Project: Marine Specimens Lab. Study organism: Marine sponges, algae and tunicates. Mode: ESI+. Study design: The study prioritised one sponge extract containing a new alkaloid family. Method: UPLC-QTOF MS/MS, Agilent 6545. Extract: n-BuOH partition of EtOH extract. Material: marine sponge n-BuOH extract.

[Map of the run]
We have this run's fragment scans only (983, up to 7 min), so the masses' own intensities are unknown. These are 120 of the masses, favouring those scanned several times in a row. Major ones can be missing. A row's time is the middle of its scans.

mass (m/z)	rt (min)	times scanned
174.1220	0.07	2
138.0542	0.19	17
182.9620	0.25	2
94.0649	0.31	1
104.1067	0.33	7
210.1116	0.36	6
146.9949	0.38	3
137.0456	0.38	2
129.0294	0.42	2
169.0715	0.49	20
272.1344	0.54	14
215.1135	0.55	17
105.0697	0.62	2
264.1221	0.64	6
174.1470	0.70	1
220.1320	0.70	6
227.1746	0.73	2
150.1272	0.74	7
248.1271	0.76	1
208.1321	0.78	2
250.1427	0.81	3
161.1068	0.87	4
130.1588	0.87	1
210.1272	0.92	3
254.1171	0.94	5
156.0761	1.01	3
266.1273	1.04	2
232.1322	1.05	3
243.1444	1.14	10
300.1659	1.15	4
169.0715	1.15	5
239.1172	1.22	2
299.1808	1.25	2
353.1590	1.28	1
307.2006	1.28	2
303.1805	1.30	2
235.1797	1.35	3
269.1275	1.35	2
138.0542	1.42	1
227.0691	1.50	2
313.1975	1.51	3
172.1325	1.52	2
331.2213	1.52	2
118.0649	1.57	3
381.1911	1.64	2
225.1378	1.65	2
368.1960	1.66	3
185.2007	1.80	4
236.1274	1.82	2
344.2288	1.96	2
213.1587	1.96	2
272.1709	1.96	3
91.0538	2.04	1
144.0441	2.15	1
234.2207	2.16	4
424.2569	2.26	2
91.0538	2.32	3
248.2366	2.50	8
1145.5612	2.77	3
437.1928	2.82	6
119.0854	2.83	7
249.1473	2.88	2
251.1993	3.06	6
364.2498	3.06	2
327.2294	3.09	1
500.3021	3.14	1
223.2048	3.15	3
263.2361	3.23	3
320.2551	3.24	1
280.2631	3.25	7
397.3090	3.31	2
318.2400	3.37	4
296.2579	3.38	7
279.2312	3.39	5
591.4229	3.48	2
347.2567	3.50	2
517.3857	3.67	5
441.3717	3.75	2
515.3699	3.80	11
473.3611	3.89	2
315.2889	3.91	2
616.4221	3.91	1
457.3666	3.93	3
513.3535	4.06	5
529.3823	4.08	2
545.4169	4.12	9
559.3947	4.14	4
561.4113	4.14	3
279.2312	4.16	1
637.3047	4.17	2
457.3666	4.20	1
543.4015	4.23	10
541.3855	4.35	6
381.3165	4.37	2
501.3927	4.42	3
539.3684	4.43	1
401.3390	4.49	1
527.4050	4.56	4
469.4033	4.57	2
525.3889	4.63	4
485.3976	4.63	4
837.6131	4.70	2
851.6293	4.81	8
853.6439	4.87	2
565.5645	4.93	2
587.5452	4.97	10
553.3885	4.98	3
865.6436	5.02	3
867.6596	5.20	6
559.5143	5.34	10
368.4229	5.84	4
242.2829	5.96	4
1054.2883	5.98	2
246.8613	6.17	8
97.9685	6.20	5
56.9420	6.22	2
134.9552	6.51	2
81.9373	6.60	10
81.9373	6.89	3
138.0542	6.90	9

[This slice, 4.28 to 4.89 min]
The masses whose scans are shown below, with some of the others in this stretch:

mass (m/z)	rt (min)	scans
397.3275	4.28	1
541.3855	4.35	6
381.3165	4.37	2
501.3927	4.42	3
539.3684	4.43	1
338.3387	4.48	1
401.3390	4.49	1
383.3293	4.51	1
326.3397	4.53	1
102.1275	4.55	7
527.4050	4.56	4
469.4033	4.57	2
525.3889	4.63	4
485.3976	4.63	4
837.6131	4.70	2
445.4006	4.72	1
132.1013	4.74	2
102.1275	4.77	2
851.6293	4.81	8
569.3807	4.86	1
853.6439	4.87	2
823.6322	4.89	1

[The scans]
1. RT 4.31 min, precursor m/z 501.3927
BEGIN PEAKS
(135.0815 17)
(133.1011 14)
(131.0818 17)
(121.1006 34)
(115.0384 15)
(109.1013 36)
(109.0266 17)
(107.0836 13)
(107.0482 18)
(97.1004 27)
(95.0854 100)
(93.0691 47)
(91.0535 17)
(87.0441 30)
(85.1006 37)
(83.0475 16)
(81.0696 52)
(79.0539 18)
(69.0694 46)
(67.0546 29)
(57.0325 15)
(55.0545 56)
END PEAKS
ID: Best ion formula, uncertain: C32H53O4+.
Fragment ions: 135.0815 C9H11O+; 133.1011 C10H13+; 121.1006 C9H13+; 115.0384 C5H7O3+; 109.1013 C8H13+; 107.0482 C7H7O+; 97.1004 C7H13+; 95.0854 C7H11+; 93.0691 C7H9+; 91.0535 C7H7+; 87.0441 C4H7O2+; 85.1006 C6H13+; 81.0696 C6H9+; 79.0539 C6H7+; 69.0694 C5H9+; 67.0546 C5H7+; 57.0325 C3H5O+; 55.0545 C4H7+

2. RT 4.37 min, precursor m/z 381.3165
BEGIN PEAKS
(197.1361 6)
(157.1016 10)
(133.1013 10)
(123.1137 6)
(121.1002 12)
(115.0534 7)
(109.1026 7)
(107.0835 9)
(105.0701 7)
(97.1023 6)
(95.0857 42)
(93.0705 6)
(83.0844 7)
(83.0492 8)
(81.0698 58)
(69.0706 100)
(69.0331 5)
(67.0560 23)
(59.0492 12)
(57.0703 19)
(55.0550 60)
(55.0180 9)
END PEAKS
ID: Best ion formula, uncertain: C27H41O+.
Fragment ions: 157.1016 C12H13+; 133.1013 C10H13+; 121.1002 C9H13+; 115.0534 C9H7+; 105.0701 C8H9+; 97.1023 C7H13+; 95.0857 C7H11+; 93.0705 C7H9+; 83.0844 C6H11+; 83.0492 C5H7O+; 81.0698 C6H9+; 69.0706 C5H9+; 69.0331 C4H5O+; 59.0492 C3H7O+; 57.0703 C4H9+; 55.0550 C4H7+; 55.0180 C3H3O+

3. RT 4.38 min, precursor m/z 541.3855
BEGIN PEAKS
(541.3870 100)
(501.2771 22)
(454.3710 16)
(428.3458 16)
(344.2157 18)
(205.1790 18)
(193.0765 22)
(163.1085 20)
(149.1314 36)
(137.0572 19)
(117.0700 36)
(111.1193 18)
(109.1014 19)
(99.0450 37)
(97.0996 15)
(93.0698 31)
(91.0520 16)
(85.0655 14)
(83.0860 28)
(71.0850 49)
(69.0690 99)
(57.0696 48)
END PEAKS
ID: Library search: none. No formula scored well. By mass alone: 117.0700 C9H9+, 109.1014 C8H13+, 99.0450 C5H7O2+, 97.0996 C7H13+, 93.0698 C7H9+, 83.0860 C6H11+, 71.0850 C5H11+, 69.0690 C5H9+, 57.0696 C4H9+.

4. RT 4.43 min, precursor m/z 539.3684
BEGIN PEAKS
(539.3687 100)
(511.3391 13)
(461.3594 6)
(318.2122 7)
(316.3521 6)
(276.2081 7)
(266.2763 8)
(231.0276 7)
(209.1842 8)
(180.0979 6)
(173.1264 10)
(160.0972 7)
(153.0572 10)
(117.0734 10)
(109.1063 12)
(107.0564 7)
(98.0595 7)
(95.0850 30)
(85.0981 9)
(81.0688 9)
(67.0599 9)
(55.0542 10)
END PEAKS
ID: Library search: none. No formula scored well. Neutral losses: C2H4 to 511.3391. By mass alone: 55.0542 C4H7+.

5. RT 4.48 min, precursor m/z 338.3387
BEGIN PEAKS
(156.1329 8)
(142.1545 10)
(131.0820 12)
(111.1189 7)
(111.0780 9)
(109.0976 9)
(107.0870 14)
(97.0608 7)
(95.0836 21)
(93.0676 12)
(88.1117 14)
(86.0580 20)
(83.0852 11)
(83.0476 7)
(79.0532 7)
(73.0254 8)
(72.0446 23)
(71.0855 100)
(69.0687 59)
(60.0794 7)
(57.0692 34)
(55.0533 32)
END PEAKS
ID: Likely formula C22H43NO ([M+H]+, ion C22H44NO+).
Fragment ions: 88.1117 C5H14N+; 83.0852 C6H11+; 83.0476 C5H7O+; 79.0532 C6H7+; 72.0446 C3H6NO+; 71.0855 C5H11+; 69.0687 C5H9+; 60.0794 C3H10N+; 57.0692 C4H9+; 55.0533 C4H7+

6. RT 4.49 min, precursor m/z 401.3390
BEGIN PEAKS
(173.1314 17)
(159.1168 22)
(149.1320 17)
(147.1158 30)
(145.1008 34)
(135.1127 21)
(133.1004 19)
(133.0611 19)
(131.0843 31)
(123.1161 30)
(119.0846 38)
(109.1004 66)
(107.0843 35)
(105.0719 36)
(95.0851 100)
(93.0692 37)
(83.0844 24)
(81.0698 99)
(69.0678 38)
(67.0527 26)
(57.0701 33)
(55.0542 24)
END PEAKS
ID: Likely formula C27H44O2 ([M+H]+, ion C27H45O2+).
Ranked candidates for C27H44O2 [M+H]+: alfacalcidol, C=C1C(=CC=C2CCCC3(C)C2CCC3C(C)CCCC(C)C)CC(O)CC1O, p=0.39; 25-Hydroxytachysterol 3, CC1=C(C=CC2=CCCC3(C)C2CCC3C(C)CCCC(C)(C)O)CC(O)CC1, p=0.10; 7-Oxocholesterol, CC(C)CCCC(C)C1CCC2C3C(=O)C=C4CC(O)CCC4(C)C3CCC12C, p=0.07; CC(C)CCCC(C)C1CCC2C(=CC=C3CC(=O)C(C)C(O)C3)CCCC21C, p=0.05; C=C1CC(O)C(O)CC1=CC=C1CCCC2(C)C1CCC2C(C)CCCC(C)C, p=0.04; something else, p=0.35
Fragment ions: 173.1314 C13H17+; 159.1168 C12H15+; 149.1320 C11H17+; 147.1158 C11H15+; 145.1008 C11H13+; 133.1004 C10H13+; 131.0843 C10H11+; 123.1161 C9H15+; 119.0846 C9H11+; 109.1004 C8H13+; 107.0843 C8H11+; 95.0851 C7H11+; 93.0692 C7H9+; 83.0844 C6H11+; 81.0698 C6H9+; 67.0527 C5H7+; 57.0701 C4H9+; 55.0542 C4H7+

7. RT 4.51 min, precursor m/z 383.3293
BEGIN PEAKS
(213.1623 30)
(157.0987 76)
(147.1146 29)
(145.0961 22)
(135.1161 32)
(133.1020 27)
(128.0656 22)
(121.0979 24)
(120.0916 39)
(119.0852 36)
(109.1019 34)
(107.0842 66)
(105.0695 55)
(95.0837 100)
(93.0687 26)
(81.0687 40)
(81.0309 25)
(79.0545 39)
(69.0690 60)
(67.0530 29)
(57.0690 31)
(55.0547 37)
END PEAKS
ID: Composition C27H43O+; not identified further. Likely class: Steroids and steroid derivatives.
Fragment ions: 213.1623 C16H21+; 135.1161 C10H15+; 133.1020 C10H13+; 119.0852 C9H11+; 109.1019 C8H13+; 107.0842 C8H11+; 105.0695 C8H9+; 93.0687 C7H9+; 81.0687 C6H9+; 79.0545 C6H7+; 69.0690 C5H9+; 67.0530 C5H7+; 57.0690 C4H9+; 55.0547 C4H7+

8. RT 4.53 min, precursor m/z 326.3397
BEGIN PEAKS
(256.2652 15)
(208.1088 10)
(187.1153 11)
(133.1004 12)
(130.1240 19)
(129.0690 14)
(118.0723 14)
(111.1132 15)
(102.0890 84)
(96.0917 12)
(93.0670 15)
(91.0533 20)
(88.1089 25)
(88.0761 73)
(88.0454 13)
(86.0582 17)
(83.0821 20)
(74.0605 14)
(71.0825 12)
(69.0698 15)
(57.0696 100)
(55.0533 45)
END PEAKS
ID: Likely formula C21H43NO ([M+H]+, ion C21H44NO+).

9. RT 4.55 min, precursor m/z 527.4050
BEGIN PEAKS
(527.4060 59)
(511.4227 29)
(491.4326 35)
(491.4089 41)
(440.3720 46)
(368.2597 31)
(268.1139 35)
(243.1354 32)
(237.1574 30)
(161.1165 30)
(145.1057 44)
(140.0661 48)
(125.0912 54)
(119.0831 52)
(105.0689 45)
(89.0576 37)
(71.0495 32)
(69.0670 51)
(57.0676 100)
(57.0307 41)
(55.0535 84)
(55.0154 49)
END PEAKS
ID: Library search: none. No formula scored well. Neutral losses: HCl to 491.4326. By mass alone: 55.0535 C4H7+.

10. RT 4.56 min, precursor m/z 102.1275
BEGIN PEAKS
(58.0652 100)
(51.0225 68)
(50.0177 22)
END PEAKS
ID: [M+H]+ of C6H15N, probably Triethylamine, CCN(CC)CC. Likely class: Organonitrogen compounds.
Ranked candidates for C6H15N [M+H]+: Triethylamine, CCN(CC)CC, p=0.76; something else, p=0.24
Fragment ions: 58.0652 C3H8N+ (C3H8 lost)

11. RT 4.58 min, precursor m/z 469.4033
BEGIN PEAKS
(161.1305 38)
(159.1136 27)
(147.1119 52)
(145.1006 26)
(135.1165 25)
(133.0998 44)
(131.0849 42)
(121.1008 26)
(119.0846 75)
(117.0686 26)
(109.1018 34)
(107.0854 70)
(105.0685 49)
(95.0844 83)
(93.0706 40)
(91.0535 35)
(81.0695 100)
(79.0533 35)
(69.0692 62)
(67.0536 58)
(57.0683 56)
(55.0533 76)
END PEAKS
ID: Composition C32H53O2+; not identified further.
Fragment ions: 145.1006 C11H13+; 135.1165 C10H15+; 133.0998 C10H13+; 131.0849 C10H11+; 121.1008 C9H13+; 119.0846 C9H11+; 117.0686 C9H9+; 109.1018 C8H13+; 107.0854 C8H11+; 105.0685 C8H9+; 95.0844 C7H11+; 93.0706 C7H9+; 91.0535 C7H7+; 81.0695 C6H9+; 79.0533 C6H7+; 69.0692 C5H9+; 67.0536 C5H7+; 57.0683 C4H9+; 55.0533 C4H7+

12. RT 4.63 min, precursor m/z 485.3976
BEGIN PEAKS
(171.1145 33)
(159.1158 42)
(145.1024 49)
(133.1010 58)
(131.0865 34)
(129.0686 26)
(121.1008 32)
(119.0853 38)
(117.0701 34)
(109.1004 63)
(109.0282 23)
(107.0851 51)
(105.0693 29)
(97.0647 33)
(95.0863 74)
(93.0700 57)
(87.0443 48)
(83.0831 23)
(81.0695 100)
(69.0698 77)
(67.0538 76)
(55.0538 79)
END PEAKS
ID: Composition C32H53O3+; not identified further.
Fragment ions: 159.1158 C12H15+; 145.1024 C11H13+; 133.1010 C10H13+; 131.0865 C10H11+; 129.0686 C10H9+; 121.1008 C9H13+; 119.0853 C9H11+; 117.0701 C9H9+; 109.1004 C8H13+; 109.0282 C6H5O2+; 107.0851 C8H11+; 105.0693 C8H9+; 97.0647 C6H9O+; 95.0863 C7H11+; 93.0700 C7H9+; 87.0443 C4H7O2+; 81.0695 C6H9+; 69.0698 C5H9+; 67.0538 C5H7+; 55.0538 C4H7+

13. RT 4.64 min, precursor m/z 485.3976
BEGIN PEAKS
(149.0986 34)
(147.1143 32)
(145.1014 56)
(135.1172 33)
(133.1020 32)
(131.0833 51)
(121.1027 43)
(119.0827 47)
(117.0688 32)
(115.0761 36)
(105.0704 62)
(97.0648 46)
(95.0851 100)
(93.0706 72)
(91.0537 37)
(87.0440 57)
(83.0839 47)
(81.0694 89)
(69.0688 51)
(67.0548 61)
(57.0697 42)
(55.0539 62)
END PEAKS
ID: Composition C32H53O3+; not identified further.
Fragment ions: 145.1014 C11H13+; 135.1172 C10H15+; 133.1020 C10H13+; 117.0688 C9H9+; 115.0761 C6H11O2+; 105.0704 C8H9+; 97.0648 C6H9O+; 95.0851 C7H11+; 93.0706 C7H9+; 91.0537 C7H7+; 87.0440 C4H7O2+; 81.0694 C6H9+; 69.0688 C5H9+; 67.0548 C5H7+; 57.0697 C4H9+; 55.0539 C4H7+

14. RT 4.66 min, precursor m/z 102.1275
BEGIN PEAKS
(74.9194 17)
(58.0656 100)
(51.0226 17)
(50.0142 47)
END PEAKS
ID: Likely formula C6H15N ([M+H]+, ion C6H16N+).
Ranked candidates for C6H15N [M+H]+: Triethylamine, CCN(CC)CC, p=0.38; 1,3-Dimethylbutylamine, CC(C)CC(C)N, p=0.09; N,N-dimethylbutylamine, CCCCN(C)C, p=0.08; hexylamine, CCCCCCN, p=0.07; something else, p=0.38
Fragment ions: 58.0656 C3H8N+ (C3H8 lost)

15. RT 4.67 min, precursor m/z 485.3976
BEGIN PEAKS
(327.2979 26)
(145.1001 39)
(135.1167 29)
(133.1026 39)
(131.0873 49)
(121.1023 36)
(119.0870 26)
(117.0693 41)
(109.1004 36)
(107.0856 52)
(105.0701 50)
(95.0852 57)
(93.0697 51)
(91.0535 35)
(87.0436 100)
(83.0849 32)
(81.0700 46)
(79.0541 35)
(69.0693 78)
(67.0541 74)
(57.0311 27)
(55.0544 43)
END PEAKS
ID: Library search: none. No formula scored well. By mass alone: 135.1167 C10H15+, 121.1023 C9H13+, 107.0856 C8H11+, 105.0701 C8H9+, 93.0697 C7H9+, 87.0436 C4H7O2+, 83.0849 C6H11+, 81.0700 C6H9+, 79.0541 C6H7+, 69.0693 C5H9+, 67.0541 C5H7+, 55.0544 C4H7+.

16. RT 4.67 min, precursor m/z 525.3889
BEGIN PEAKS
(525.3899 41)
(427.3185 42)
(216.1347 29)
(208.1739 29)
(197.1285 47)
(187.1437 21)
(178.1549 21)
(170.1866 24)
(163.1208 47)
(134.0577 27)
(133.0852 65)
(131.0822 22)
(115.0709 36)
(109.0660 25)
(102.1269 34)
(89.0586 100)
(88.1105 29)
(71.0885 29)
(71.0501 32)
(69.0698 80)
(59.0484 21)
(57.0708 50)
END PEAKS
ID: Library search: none. Formula candidates: C29H53N2O6+ 0.17. By mass alone: 109.0660 C7H9O+, 102.1269 C6H16N+, 89.0586 C4H9O2+, 88.1105 C5H14N+, 71.0501 C4H7O+, 69.0698 C5H9+, 59.0484 C3H7O+, 57.0708 C4H9+. Commonly read as 89.0586 (polyethylene glycol unit), though other structures fit.

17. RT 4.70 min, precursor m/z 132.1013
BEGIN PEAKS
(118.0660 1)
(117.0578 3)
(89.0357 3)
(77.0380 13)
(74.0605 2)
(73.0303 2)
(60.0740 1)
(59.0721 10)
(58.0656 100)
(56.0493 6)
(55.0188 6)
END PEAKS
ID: Likely formula C6H13NO2 ([M+H]+, ion C6H14NO2+).
Ranked candidates: Alanine betaine, CC(C(=O)[O-])[N+](C)(C)C as [M+H]+, p=0.32; (2-methoxy-2-oxoethyl)-trimethylazanium, COC(=O)C[N+](C)(C)C as [M]+, p=0.07; Beta-alanine betaine, C[N+](C)(C)CCC(=O)[O-] as [M+H]+, p=0.04; (3-hydroxy-2-oxopropyl)-trimethylazanium, C[N+](C)(C)CC(=O)CO as [M]+, p=0.04; something else, p=0.53
Fragment ions: 58.0656 C3H8N+ (C3H6O2 lost); 56.0493 C3H6N+ (C3H8O2 lost); 55.0188 C3H3O+

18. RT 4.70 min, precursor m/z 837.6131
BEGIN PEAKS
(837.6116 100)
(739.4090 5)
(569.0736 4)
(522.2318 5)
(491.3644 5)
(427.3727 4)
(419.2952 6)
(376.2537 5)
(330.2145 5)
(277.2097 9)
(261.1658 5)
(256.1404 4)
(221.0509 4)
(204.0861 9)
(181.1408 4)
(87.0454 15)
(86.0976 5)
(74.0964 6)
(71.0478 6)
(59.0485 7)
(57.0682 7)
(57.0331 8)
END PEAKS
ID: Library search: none. No formula scored well. By mass alone: 87.0454 C4H7O2+, 86.0976 C5H12N+, 74.0964 C4H12N+, 59.0485 C3H7O+, 57.0331 C3H5O+. Commonly read as 86.0976 (leucine or isoleucine immonium), though other structures fit.

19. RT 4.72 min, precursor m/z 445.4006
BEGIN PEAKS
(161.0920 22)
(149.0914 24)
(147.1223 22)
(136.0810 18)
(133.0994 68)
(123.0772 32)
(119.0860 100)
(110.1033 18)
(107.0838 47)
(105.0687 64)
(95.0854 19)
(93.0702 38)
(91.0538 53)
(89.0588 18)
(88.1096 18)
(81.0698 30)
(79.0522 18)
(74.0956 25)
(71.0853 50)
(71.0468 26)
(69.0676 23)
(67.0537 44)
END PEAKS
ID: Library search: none. No formula scored well. By mass alone: 147.1223 C5H15N4O+, 119.0860 C9H11+, 95.0854 C7H11+, 93.0702 C7H9+, 89.0588 C4H9O2+, 81.0698 C6H9+, 74.0956 C4H12N+, 71.0853 C5H11+. Commonly read as 89.0588 (polyethylene glycol unit), though other structures fit.

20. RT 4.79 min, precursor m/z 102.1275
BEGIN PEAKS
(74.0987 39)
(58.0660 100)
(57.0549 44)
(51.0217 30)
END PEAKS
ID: Likely formula C6H15N ([M+H]+, ion C6H16N+).

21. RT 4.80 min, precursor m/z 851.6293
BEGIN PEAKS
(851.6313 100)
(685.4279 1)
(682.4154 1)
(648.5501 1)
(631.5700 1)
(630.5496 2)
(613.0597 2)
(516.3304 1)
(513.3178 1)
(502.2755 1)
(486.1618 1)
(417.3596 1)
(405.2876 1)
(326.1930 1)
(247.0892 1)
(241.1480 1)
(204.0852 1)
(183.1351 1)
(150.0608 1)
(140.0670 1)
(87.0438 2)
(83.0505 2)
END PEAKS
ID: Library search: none. No formula scored well. Neutral losses: C8H13NO5 to 648.5501. By mass alone: 87.0438 C4H7O2+, 83.0505 C5H7O+.

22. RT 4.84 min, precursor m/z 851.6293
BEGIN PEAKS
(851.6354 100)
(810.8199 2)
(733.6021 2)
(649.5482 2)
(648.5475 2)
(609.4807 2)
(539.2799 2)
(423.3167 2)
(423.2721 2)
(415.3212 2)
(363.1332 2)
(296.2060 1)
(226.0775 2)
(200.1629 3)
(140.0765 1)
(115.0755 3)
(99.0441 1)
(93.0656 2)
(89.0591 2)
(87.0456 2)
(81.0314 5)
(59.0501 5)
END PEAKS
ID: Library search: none. No formula scored well. Neutral losses: C8H13NO5 to 648.5475. By mass alone: 89.0591 C4H9O2+, 59.0501 C3H7O+. Commonly read as 89.0591 (polyethylene glycol unit), though other structures fit.

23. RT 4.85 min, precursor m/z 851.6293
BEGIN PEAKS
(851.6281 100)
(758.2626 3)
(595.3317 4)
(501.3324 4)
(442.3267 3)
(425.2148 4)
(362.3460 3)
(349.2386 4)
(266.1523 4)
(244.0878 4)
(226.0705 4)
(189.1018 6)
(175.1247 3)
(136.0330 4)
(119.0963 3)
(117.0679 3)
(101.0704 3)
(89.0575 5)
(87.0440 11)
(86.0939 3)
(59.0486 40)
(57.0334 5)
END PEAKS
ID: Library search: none. No formula scored well. By mass alone: 101.0704 C4H9N2O+, 87.0440 C4H7O2+, 59.0486 C3H7O+, 57.0334 C3H5O+.

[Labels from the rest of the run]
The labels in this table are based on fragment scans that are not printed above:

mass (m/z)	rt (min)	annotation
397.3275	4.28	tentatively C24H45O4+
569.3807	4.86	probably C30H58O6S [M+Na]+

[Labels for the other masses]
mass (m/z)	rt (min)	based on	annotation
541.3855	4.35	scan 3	no label
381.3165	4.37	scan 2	tentatively C27H41O+
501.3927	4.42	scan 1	tentatively C32H53O4+
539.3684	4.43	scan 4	no label
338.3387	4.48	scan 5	probably C22H43NO [M+H]+
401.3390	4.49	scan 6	probably C27H44O2 [M+H]+
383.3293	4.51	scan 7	C27H43O+
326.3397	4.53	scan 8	probably C21H43NO [M+H]+
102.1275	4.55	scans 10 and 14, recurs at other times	likely Triethylamine, C6H15N [M+H]+, usually a lab contaminant (perhaps background, or a peak's tail)
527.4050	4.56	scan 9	no label
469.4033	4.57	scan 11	C32H53O2+
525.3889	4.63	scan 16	no label
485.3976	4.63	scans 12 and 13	C32H53O3+
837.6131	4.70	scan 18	no label
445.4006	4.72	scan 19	no label
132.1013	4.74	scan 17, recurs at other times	probably C6H13NO2 [M+H]+ (perhaps background, or a peak's tail)
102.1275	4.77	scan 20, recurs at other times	probably C6H15N [M+H]+ (perhaps background, or a peak's tail)
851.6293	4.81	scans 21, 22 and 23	no label
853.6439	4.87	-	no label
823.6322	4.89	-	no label